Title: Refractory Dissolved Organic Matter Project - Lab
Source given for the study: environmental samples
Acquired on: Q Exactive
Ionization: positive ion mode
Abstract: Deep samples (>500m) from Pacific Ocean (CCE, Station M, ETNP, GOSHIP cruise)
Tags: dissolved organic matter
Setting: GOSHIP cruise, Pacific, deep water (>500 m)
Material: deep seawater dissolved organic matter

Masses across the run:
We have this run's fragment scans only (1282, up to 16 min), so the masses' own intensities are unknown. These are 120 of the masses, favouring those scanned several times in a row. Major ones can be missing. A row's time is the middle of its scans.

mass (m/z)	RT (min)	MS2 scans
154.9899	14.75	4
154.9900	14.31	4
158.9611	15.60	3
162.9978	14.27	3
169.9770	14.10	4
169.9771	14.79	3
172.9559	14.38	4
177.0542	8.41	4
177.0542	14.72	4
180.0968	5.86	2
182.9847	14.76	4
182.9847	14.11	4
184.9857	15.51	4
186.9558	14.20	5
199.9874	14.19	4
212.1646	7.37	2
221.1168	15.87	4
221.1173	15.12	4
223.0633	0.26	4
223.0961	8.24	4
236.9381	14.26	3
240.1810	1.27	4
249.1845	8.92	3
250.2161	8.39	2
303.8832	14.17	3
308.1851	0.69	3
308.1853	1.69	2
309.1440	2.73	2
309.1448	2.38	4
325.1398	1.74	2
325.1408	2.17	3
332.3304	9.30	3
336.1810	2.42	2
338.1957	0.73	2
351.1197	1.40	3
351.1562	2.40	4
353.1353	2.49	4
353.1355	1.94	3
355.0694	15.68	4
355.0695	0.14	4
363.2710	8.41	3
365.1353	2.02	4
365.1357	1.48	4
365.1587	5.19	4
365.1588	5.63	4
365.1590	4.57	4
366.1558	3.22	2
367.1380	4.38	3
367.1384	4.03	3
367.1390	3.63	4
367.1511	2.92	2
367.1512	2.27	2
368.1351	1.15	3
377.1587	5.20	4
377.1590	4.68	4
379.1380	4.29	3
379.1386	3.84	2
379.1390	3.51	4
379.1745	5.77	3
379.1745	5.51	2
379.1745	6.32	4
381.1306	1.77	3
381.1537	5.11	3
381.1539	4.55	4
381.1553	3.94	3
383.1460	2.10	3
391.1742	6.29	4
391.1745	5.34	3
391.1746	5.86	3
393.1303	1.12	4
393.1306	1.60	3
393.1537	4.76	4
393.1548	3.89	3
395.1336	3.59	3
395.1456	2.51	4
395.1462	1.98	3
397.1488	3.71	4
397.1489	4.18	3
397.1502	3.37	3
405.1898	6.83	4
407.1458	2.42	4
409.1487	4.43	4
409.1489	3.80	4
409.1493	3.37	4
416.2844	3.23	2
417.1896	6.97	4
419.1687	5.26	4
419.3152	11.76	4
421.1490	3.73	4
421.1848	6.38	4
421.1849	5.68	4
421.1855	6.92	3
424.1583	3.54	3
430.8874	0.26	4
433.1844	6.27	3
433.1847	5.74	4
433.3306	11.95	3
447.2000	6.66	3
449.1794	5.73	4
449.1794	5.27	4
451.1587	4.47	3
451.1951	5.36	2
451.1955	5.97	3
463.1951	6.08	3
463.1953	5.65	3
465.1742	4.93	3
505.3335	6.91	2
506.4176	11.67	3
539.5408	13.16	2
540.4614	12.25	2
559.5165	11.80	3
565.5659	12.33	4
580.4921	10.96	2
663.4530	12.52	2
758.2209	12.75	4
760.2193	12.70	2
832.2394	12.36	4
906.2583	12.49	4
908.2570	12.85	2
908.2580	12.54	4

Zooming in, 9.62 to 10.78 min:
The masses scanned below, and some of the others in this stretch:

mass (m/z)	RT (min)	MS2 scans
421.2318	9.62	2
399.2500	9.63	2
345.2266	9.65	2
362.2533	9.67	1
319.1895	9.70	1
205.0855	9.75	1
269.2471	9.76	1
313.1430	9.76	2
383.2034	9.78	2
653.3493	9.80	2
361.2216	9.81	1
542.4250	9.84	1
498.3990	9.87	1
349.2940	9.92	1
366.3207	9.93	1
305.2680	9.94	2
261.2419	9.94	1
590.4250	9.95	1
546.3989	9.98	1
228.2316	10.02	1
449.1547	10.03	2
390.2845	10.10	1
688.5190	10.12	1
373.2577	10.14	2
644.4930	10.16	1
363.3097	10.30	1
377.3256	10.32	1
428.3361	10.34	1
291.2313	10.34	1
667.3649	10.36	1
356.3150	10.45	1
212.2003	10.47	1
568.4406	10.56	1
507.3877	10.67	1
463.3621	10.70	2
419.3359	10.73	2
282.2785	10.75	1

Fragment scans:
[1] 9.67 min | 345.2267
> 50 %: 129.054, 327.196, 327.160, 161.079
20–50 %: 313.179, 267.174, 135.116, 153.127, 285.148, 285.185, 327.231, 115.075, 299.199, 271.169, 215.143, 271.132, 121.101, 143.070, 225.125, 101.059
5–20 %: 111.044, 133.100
Composition C18H33O6+; not identified further. A better scan would help confirm this.

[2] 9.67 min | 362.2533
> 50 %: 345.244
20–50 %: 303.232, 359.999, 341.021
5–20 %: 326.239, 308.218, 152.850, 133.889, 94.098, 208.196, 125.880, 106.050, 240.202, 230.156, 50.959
Ion formula probably C18H36NO6+. This ion alone may not settle the call.

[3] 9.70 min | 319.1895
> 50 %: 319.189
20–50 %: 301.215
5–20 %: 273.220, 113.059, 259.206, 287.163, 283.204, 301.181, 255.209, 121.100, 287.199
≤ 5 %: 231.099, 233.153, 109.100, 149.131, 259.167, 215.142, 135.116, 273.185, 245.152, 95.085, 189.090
Composition C19H27O4+; not identified further.

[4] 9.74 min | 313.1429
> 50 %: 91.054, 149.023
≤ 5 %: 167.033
Likely Benzyl butyl phthalate, CCCCOC(=O)c1ccccc1C(=O)OCc1ccccc1 or a close isomer (C19H20O4, [M+H]+). Likely class: Benzene and substituted derivatives.
Fragment ions:
  91.054 = C7H7+
  149.023 = C8H5O3+

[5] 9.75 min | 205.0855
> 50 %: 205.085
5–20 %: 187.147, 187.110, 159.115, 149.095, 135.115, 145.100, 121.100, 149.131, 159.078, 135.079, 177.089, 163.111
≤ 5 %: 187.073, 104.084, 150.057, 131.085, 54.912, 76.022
Ion formula probably C12H13O3+.

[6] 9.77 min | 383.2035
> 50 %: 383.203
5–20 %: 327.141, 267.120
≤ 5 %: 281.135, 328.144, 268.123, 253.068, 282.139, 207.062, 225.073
[M+Na]+ of C18H32O7, probably Tributyl citrate, CCCCOC(=O)CC(O)(CC(=O)OCCCC)C(=O)OCCCC. Likely class: Carboxylic acids and derivatives.
Chance of each structure for C18H32O7 [M+Na]+:
  Tributyl citrate, CCCCOC(=O)CC(O)(CC(=O)OCCCC)C(=O)OCCCC 0.86
  tris(2-methylpropyl) 2-hydroxypropane-1,2,3-tricarboxylate, CC(C)COC(=O)CC(O)(CC(=O)OCC(C)C)C(=O)OCC(C)C 0.06
  not listed 0.08
Fragment ions:
  253.068 = C10H14NaO6+
  267.120 = C12H20NaO5+
  281.135 = C13H22NaO5+
  327.141 = C14H24NaO7+ (loss of C4H8)
  383.203 = precursor

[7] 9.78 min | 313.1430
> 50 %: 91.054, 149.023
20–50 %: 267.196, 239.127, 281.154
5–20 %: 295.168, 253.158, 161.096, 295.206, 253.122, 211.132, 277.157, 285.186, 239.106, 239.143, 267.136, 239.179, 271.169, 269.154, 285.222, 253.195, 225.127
[M+H]+ of C19H20O4; a weak lead is Benzyl butyl phthalate, CCCCOC(=O)c1ccccc1C(=O)OCc1ccccc1 or something close to it. Likely class: Benzene and substituted derivatives.
Fragment ions:
  91.054 = C7H7+
  149.023 = C8H5O3+
  161.096 = C11H13O+
  225.127 = C16H17O+ (loss of C3H4O3)
  239.106 = C16H15O2+ (loss of C3H6O2)
  267.136 = C18H19O2+ (loss of CH2O2)

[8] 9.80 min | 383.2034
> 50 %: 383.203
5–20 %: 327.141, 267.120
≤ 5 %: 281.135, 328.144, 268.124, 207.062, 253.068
[M+Na]+ of C18H32O7, probably Tributyl citrate, CCCCOC(=O)CC(O)(CC(=O)OCCCC)C(=O)OCCCC. Likely class: Carboxylic acids and derivatives.
Chance of each structure for C18H32O7 [M+Na]+:
  Tributyl citrate, CCCCOC(=O)CC(O)(CC(=O)OCCCC)C(=O)OCCCC 0.86
  tris(2-methylpropyl) 2-hydroxypropane-1,2,3-tricarboxylate, CC(C)COC(=O)CC(O)(CC(=O)OCC(C)C)C(=O)OCC(C)C 0.06
  not listed 0.08
Fragment ions:
  207.062 = C9H12NaO4+
  267.120 = C12H20NaO5+
  281.135 = C13H22NaO5+
  327.141 = C14H24NaO7+ (loss of C4H8)
  383.203 = precursor

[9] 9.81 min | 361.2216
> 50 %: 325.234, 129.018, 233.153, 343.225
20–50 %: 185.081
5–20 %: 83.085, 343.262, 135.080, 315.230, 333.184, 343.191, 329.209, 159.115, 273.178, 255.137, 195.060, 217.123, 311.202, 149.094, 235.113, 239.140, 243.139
Appears at about the same time as scan 6, and together they fit one molecule, C18H32O7, as [M+Na]+ there and [M+H]+ here. So this ion is probably C18H33O7+.
Fragment ions:
  83.085 = C6H11+
  129.018 = C5H5O4+
  135.080 = C9H11O+
  185.081 = C9H13O4+
  233.153 = C15H21O2+

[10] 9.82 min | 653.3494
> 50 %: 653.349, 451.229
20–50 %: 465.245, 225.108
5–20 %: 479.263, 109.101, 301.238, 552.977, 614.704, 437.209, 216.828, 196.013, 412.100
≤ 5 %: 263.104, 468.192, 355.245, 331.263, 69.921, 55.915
Likely formula C32H54O12 ([M+Na]+, ion C32H54NaO12+). A better scan would help confirm this.
Fragment ions:
  109.101 = C8H13+
  331.263 = C22H35O2+
  355.245 = C18H36NaO5+
  451.229 = C22H36NaO8+
  479.263 = C26H39O8+
  653.349 = precursor

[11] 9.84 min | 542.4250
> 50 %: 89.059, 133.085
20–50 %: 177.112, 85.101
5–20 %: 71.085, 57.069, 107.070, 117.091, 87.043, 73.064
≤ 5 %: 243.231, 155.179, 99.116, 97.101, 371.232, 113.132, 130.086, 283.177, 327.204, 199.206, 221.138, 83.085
[M+NH4]+ of C27H56O9; a weak lead is CCCCCCCCCCCOCCOCCOCCOCCOCCOCCOCCOCCO or something close to it. Likely class: Organooxygen compounds.
Fragment ions:
  57.069 = C4H9+
  71.085 = C5H11+
  73.064 = C4H9O+
  85.101 = C6H13+
  87.043 = C4H7O2+
  89.059 = C4H9O2+
  99.116 = C7H15+
  107.070 = C4H11O3+
  117.091 = C6H13O2+
  133.085 = C6H13O3+
  155.179 = C11H23+
  177.112 = C8H17O4+
  243.231 = C15H31O2+

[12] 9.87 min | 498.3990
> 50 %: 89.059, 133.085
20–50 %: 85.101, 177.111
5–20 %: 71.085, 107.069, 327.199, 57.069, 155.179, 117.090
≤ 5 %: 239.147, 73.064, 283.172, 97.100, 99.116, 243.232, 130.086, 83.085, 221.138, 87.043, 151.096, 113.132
[M+NH4]+ of C25H52O8; a weak lead is CCCCCCCCCCCOCCOCCOCCOCCOCCOCCOCCO or something close to it. Likely class: Organooxygen compounds.
Fragment ions:
  57.069 = C4H9+
  71.085 = C5H11+
  73.064 = C4H9O+
  85.101 = C6H13+
  89.059 = C4H9O2+
  107.069 = C4H11O3+
  117.090 = C6H13O2+
  133.085 = C6H13O3+
  155.179 = C11H23+
  177.111 = C8H17O4+
  239.147 = C10H23O6+
  327.199 = C14H31O8+

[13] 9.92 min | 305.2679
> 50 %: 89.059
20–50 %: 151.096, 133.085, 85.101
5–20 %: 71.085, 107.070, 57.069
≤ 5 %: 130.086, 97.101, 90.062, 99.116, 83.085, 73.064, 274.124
Likely 2-[2-(2-undecoxyethoxy)ethoxy]ethanol, CCCCCCCCCCCOCCOCCOCCO or a close isomer (C17H36O4, [M+H]+). Likely class: Organooxygen compounds.
Fragment ions:
  57.069 = C4H9+
  71.085 = C5H11+
  85.101 = C6H13+
  107.070 = C4H11O3+
  151.096 = C6H15O4+

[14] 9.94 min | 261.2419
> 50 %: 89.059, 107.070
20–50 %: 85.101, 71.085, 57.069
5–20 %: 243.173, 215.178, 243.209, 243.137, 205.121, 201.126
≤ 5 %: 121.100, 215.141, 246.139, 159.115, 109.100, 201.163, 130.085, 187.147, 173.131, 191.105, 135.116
Likely 2-(2-undecoxyethoxy)ethanol, CCCCCCCCCCCOCCOCCO or a close isomer (C15H32O3, [M+H]+). Likely class: Organooxygen compounds.
Fragment ions:
  57.069 = C4H9+
  71.085 = C5H11+
  85.101 = C6H13+
  107.070 = C4H11O3+
  121.100 = C9H13+

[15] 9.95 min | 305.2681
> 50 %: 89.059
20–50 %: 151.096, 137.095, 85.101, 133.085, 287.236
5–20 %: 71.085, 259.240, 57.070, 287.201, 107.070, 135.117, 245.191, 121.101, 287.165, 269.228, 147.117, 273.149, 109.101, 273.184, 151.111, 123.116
Likely formula C17H36O4 ([M+H]+, ion C17H37O4+). Likely class: Organooxygen compounds.
Chance of each structure for C17H36O4 [M+H]+:
  2-[2-(2-undecoxyethoxy)ethoxy]ethanol, CCCCCCCCCCCOCCOCCOCCO 0.20
  2-[2-[2-(4-methyldecoxy)ethoxy]ethoxy]ethanol, CCCCCCC(C)CCCOCCOCCOCCO 0.08
  2-[2-[2-(8-methyldecoxy)ethoxy]ethoxy]ethanol, CCC(C)CCCCCCCOCCOCCOCCO 0.04
  2-[2-[2-(3-methyldecoxy)ethoxy]ethoxy]ethanol, CCCCCCCC(C)CCOCCOCCOCCO 0.04
  2-[2-(2-undecan-2-yloxyethoxy)ethoxy]ethanol, CCCCCCCCCC(C)OCCOCCOCCO 0.03
  not listed 0.61
Fragment ions:
  57.070 = C4H9+
  71.085 = C5H11+
  85.101 = C6H13+
  107.070 = C4H11O3+
  109.101 = C8H13+
  121.101 = C9H13+
  123.116 = C9H15+
  135.117 = C10H15+
  137.095 = C9H13O+
  147.117 = C11H15+
  151.096 = C6H15O4+
  151.111 = C10H15O+

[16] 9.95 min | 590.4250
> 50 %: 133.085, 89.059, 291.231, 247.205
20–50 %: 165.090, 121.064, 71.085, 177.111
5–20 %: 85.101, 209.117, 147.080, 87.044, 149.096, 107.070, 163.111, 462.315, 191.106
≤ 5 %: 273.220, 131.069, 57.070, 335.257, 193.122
[M+NH4]+ of C31H56O9; a weak lead is CCCCCCCCCc1ccc(OCCOCCOCCOCCOCCOCCOCCOCCO)cc1 or something close to it. Likely class: Phenol ethers.
Chance of each structure for C31H56O9 [M+NH4]+:
  CCCCCCCCCc1ccc(OCCOCCOCCOCCOCCOCCOCCOCCO)cc1 0.30
  CCCCCCC(C)(C)c1ccc(OCCOCCOCCOCCOCCOCCOCCOCCO)cc1 0.20
  not listed 0.50
Fragment ions:
  71.085 = C5H11+
  85.101 = C6H13+
  87.044 = C4H7O2+
  107.070 = C4H11O3+
  121.064 = C8H9O+
  131.069 = C6H11O3+
  147.080 = C10H11O+
  149.096 = C10H13O+
  163.111 = C11H15O+
  165.090 = C10H13O2+
  191.106 = C12H15O2+
  209.117 = C12H17O3+
  247.205 = C17H27O+
  273.220 = C19H29O+
  291.231 = C19H31O2+

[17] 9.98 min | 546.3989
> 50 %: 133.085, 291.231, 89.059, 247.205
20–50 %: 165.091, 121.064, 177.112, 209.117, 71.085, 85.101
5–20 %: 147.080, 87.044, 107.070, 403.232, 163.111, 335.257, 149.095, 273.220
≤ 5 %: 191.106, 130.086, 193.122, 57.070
[M+NH4]+ of C29H52O8; a weak lead is CCCCCCCCCc1ccc(OCCOCCOCCOCCOCCOCCOCCO)cc1 or something close to it. Likely class: Benzene and substituted derivatives.
Chance of each structure for C29H52O8 [M+NH4]+:
  CCCCCCCCCc1ccc(OCCOCCOCCOCCOCCOCCOCCO)cc1 0.22
  CCCCCCC(C)(C)c1ccc(OCCOCCOCCOCCOCCOCCOCCO)cc1 0.18
  not listed 0.60
Fragment ions:
  57.070 = C4H9+
  71.085 = C5H11+
  85.101 = C6H13+
  87.044 = C4H7O2+
  107.070 = C4H11O3+
  121.064 = C8H9O+
  147.080 = C10H11O+
  149.095 = C10H13O+
  163.111 = C11H15O+
  165.091 = C10H13O2+
  191.106 = C12H15O2+
  193.122 = C12H17O2+
  209.117 = C12H17O3+
  247.205 = C17H27O+
  273.220 = C19H29O+
  291.231 = C19H31O2+
  403.232 = C20H35O8+

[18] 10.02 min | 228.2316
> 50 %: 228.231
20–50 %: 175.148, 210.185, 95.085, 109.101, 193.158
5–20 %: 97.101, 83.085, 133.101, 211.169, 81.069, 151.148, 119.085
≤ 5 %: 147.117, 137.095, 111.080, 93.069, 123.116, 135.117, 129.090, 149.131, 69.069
Composition C14H30NO+; not identified further. A better scan would help confirm this.

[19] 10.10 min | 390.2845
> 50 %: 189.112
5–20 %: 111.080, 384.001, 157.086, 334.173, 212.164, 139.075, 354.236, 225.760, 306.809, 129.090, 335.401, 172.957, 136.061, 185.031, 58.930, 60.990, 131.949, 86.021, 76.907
Small ions: 157.086 C8H13O3+, 139.075 C8H11O2+, 136.061 C5H6N5+, 111.080 C7H11O+. Formula candidates: C20H40NO6+, score 0.45.

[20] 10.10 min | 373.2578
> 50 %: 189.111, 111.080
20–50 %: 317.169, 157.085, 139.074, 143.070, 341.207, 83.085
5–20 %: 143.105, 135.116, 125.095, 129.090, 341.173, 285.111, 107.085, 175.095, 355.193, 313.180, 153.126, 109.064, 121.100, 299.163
Ion formula probably C20H37O6+.
Fragment ions:
  83.085 = C6H11+
  107.085 = C8H11+
  109.064 = C7H9O+
  111.080 = C7H11O+
  121.100 = C9H13+
  125.095 = C8H13O+
  129.090 = C7H13O2+
  135.116 = C10H15+
  139.074 = C8H11O2+
  143.070 = C7H11O3+
  143.105 = C8H15O2+
  153.126 = C10H17O+
  157.085 = C8H13O3+
  175.095 = C8H15O4+
  189.111 = C9H17O4+

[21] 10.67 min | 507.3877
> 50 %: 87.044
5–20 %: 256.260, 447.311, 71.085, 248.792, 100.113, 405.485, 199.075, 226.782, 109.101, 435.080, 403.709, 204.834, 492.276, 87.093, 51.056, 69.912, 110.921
[M+H]+ of C27H54O8; a weak lead is CCCCCCCCCCCCCOCCOCCOCCOCCOCCOCCOC(C)=O or something close to it. A better scan would help confirm this.
Fragment ions:
  71.085 = C5H11+
  87.044 = C4H7O2+
  109.101 = C8H13+

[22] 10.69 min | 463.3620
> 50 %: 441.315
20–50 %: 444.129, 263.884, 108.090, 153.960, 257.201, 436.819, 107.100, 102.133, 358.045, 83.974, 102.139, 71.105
Ion formula probably C25H51O7+. A better scan would help confirm this.

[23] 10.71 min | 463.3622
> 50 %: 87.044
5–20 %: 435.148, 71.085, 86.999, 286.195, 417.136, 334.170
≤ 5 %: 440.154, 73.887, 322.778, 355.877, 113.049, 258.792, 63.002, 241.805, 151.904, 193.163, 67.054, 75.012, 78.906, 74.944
Ion formula probably C25H51O7+.
Chance of each structure for C25H50O7 [M+H]+:
  CCCCCCCCCCCCCOCCOCCOCCOCCOCCOC(C)=O 0.05
  CCCCCCCCOCC(COCCCCCCCC)C1OC(C(O)CO)C(O)C1O 0.04
  CCCCCCCCCCCCCOCCOCCOCCOCCOCCC(=O)OC 0.03
  CCCCCCCCCCCCCCCCCCC(=O)OC(CO)C(O)C(O)C(O)CO 0.03
  not listed 0.85
Fragment ions:
  67.054 = C5H7+
  71.085 = C5H11+
  87.044 = C4H7O2+

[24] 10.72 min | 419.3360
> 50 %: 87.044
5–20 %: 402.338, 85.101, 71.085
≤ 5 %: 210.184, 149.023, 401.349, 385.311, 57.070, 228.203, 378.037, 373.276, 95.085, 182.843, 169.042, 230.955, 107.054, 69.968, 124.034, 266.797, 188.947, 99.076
Ion formula probably C23H47O6+. This ion alone may not settle the call.
Fragment ions:
  71.085 = C5H11+
  85.101 = C6H13+
  87.044 = C4H7O2+

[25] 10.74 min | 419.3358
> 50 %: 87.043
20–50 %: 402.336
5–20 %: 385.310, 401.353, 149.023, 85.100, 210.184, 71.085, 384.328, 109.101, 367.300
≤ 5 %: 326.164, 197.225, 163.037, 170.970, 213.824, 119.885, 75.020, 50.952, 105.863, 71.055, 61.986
Ion formula probably C23H47O6+. This ion alone may not settle the call.
Fragment ions:
  71.085 = C5H11+
  85.100 = C6H13+
  87.043 = C4H7O2+
  109.101 = C8H13+

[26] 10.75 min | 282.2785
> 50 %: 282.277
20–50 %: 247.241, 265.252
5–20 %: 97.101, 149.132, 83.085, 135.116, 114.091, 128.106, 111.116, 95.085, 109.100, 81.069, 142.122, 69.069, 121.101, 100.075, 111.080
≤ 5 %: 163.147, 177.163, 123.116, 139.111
Tentatively the lipid FA 18:1 amide (C18H35NO, [M+H]+).
Fragment ions:
  69.069 = C5H9+
  81.069 = C6H9+
  83.085 = C6H11+
  95.085 = C7H11+
  97.101 = C7H13+
  100.075 = C5H10NO+
  109.100 = C8H13+
  111.080 = C7H11O+
  111.116 = C8H15+
  114.091 = C6H12NO+
  121.101 = C9H13+
  123.116 = C9H15+
  128.106 = C7H14NO+
  135.116 = C10H15+
  139.111 = C9H15O+
  142.122 = C8H16NO+
  149.132 = C11H17+
  247.241 = C18H31+ (loss of H2O + NH3)
  265.252 = C18H33O+ (loss of NH3)
  282.277 = precursor

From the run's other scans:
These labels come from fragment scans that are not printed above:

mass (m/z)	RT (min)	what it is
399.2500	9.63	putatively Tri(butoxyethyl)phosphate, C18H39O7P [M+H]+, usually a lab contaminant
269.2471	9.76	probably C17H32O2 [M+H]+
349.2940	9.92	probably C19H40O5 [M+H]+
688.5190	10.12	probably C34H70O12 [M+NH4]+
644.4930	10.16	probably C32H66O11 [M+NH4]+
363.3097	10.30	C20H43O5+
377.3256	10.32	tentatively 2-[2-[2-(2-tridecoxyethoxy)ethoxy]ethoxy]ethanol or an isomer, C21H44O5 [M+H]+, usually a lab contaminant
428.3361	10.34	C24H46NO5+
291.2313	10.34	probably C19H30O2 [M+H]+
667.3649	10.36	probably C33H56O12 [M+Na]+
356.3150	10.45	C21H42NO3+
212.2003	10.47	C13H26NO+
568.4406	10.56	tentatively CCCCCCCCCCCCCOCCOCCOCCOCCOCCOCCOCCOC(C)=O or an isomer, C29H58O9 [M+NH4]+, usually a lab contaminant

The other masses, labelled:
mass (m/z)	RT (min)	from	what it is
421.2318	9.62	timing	probably [M+Na]+ of the molecule that gives 399.2500 (putatively Tri(butoxyethyl)phosphate), usually a lab contaminant
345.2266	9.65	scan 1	probably C18H33O6+
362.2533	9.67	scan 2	tentatively C18H36NO6+
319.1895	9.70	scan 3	probably C19H27O4+
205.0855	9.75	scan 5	tentatively C12H13O3+
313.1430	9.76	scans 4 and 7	likely Benzyl butyl phthalate or an isomer, C19H20O4 [M+H]+, usually a lab contaminant
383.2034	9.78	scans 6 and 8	likely Tributyl citrate, C18H32O7 [M+Na]+, usually a lab contaminant
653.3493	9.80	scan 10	probably C32H54O12 [M+Na]+
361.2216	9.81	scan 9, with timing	probably [M+H]+ of the molecule that gives 383.2034 (likely Tributyl citrate), usually a lab contaminant
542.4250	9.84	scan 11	tentatively CCCCCCCCCCCOCCOCCOCCOCCOCCOCCOCCOCCO or an isomer, C27H56O9 [M+NH4]+, usually a lab contaminant
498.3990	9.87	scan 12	tentatively CCCCCCCCCCCOCCOCCOCCOCCOCCOCCOCCO or an isomer, C25H52O8 [M+NH4]+, usually a lab contaminant
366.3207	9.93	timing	probably [M+NH4]+ of the molecule that gives 349.2940 (C19H40O5)
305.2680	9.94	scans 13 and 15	likely 2-[2-(2-undecoxyethoxy)ethoxy]ethanol or an isomer, C17H36O4 [M+H]+, usually a lab contaminant
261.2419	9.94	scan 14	likely 2-(2-undecoxyethoxy)ethanol or an isomer, C15H32O3 [M+H]+, usually a lab contaminant
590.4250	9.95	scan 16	tentatively CCCCCCCCCc1ccc(OCCOCCOCCOCCOCCOCCOCCOCCO)cc1 or an isomer, C31H56O9 [M+NH4]+, usually a lab contaminant
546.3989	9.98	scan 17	tentatively CCCCCCCCCc1ccc(OCCOCCOCCOCCOCCOCCOCCO)cc1 or an isomer, C29H52O8 [M+NH4]+, usually a lab contaminant
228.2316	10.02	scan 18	probably C14H30NO+
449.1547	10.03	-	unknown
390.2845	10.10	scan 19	unknown
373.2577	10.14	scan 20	tentatively C20H37O6+
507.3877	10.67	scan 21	tentatively CCCCCCCCCCCCCOCCOCCOCCOCCOCCOCCOC(C)=O or an isomer, C27H54O8 [M+H]+, usually a lab contaminant
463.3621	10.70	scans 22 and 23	tentatively C25H51O7+
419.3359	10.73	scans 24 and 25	tentatively C23H47O6+
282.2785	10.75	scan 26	tentatively FA 18:1 amide, C18H35NO [M+H]+, usually a lab contaminant

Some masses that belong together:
- At 9.63 min, 2 masses probably come from one molecule, putatively Tri(butoxyethyl)phosphate (C18H39O7P), usually a lab contaminant: 399.2500 [M+H]+ and 421.2318 [M+Na]+.
- At 9.78 min, 2 masses probably come from one molecule, likely Tributyl citrate (C18H32O7), usually a lab contaminant: 383.2034 [M+Na]+ and 361.2216 [M+H]+.
- At 9.92 min, 2 masses probably come from one molecule, C19H40O5: 349.2940 [M+H]+ and 366.3207 [M+NH4]+.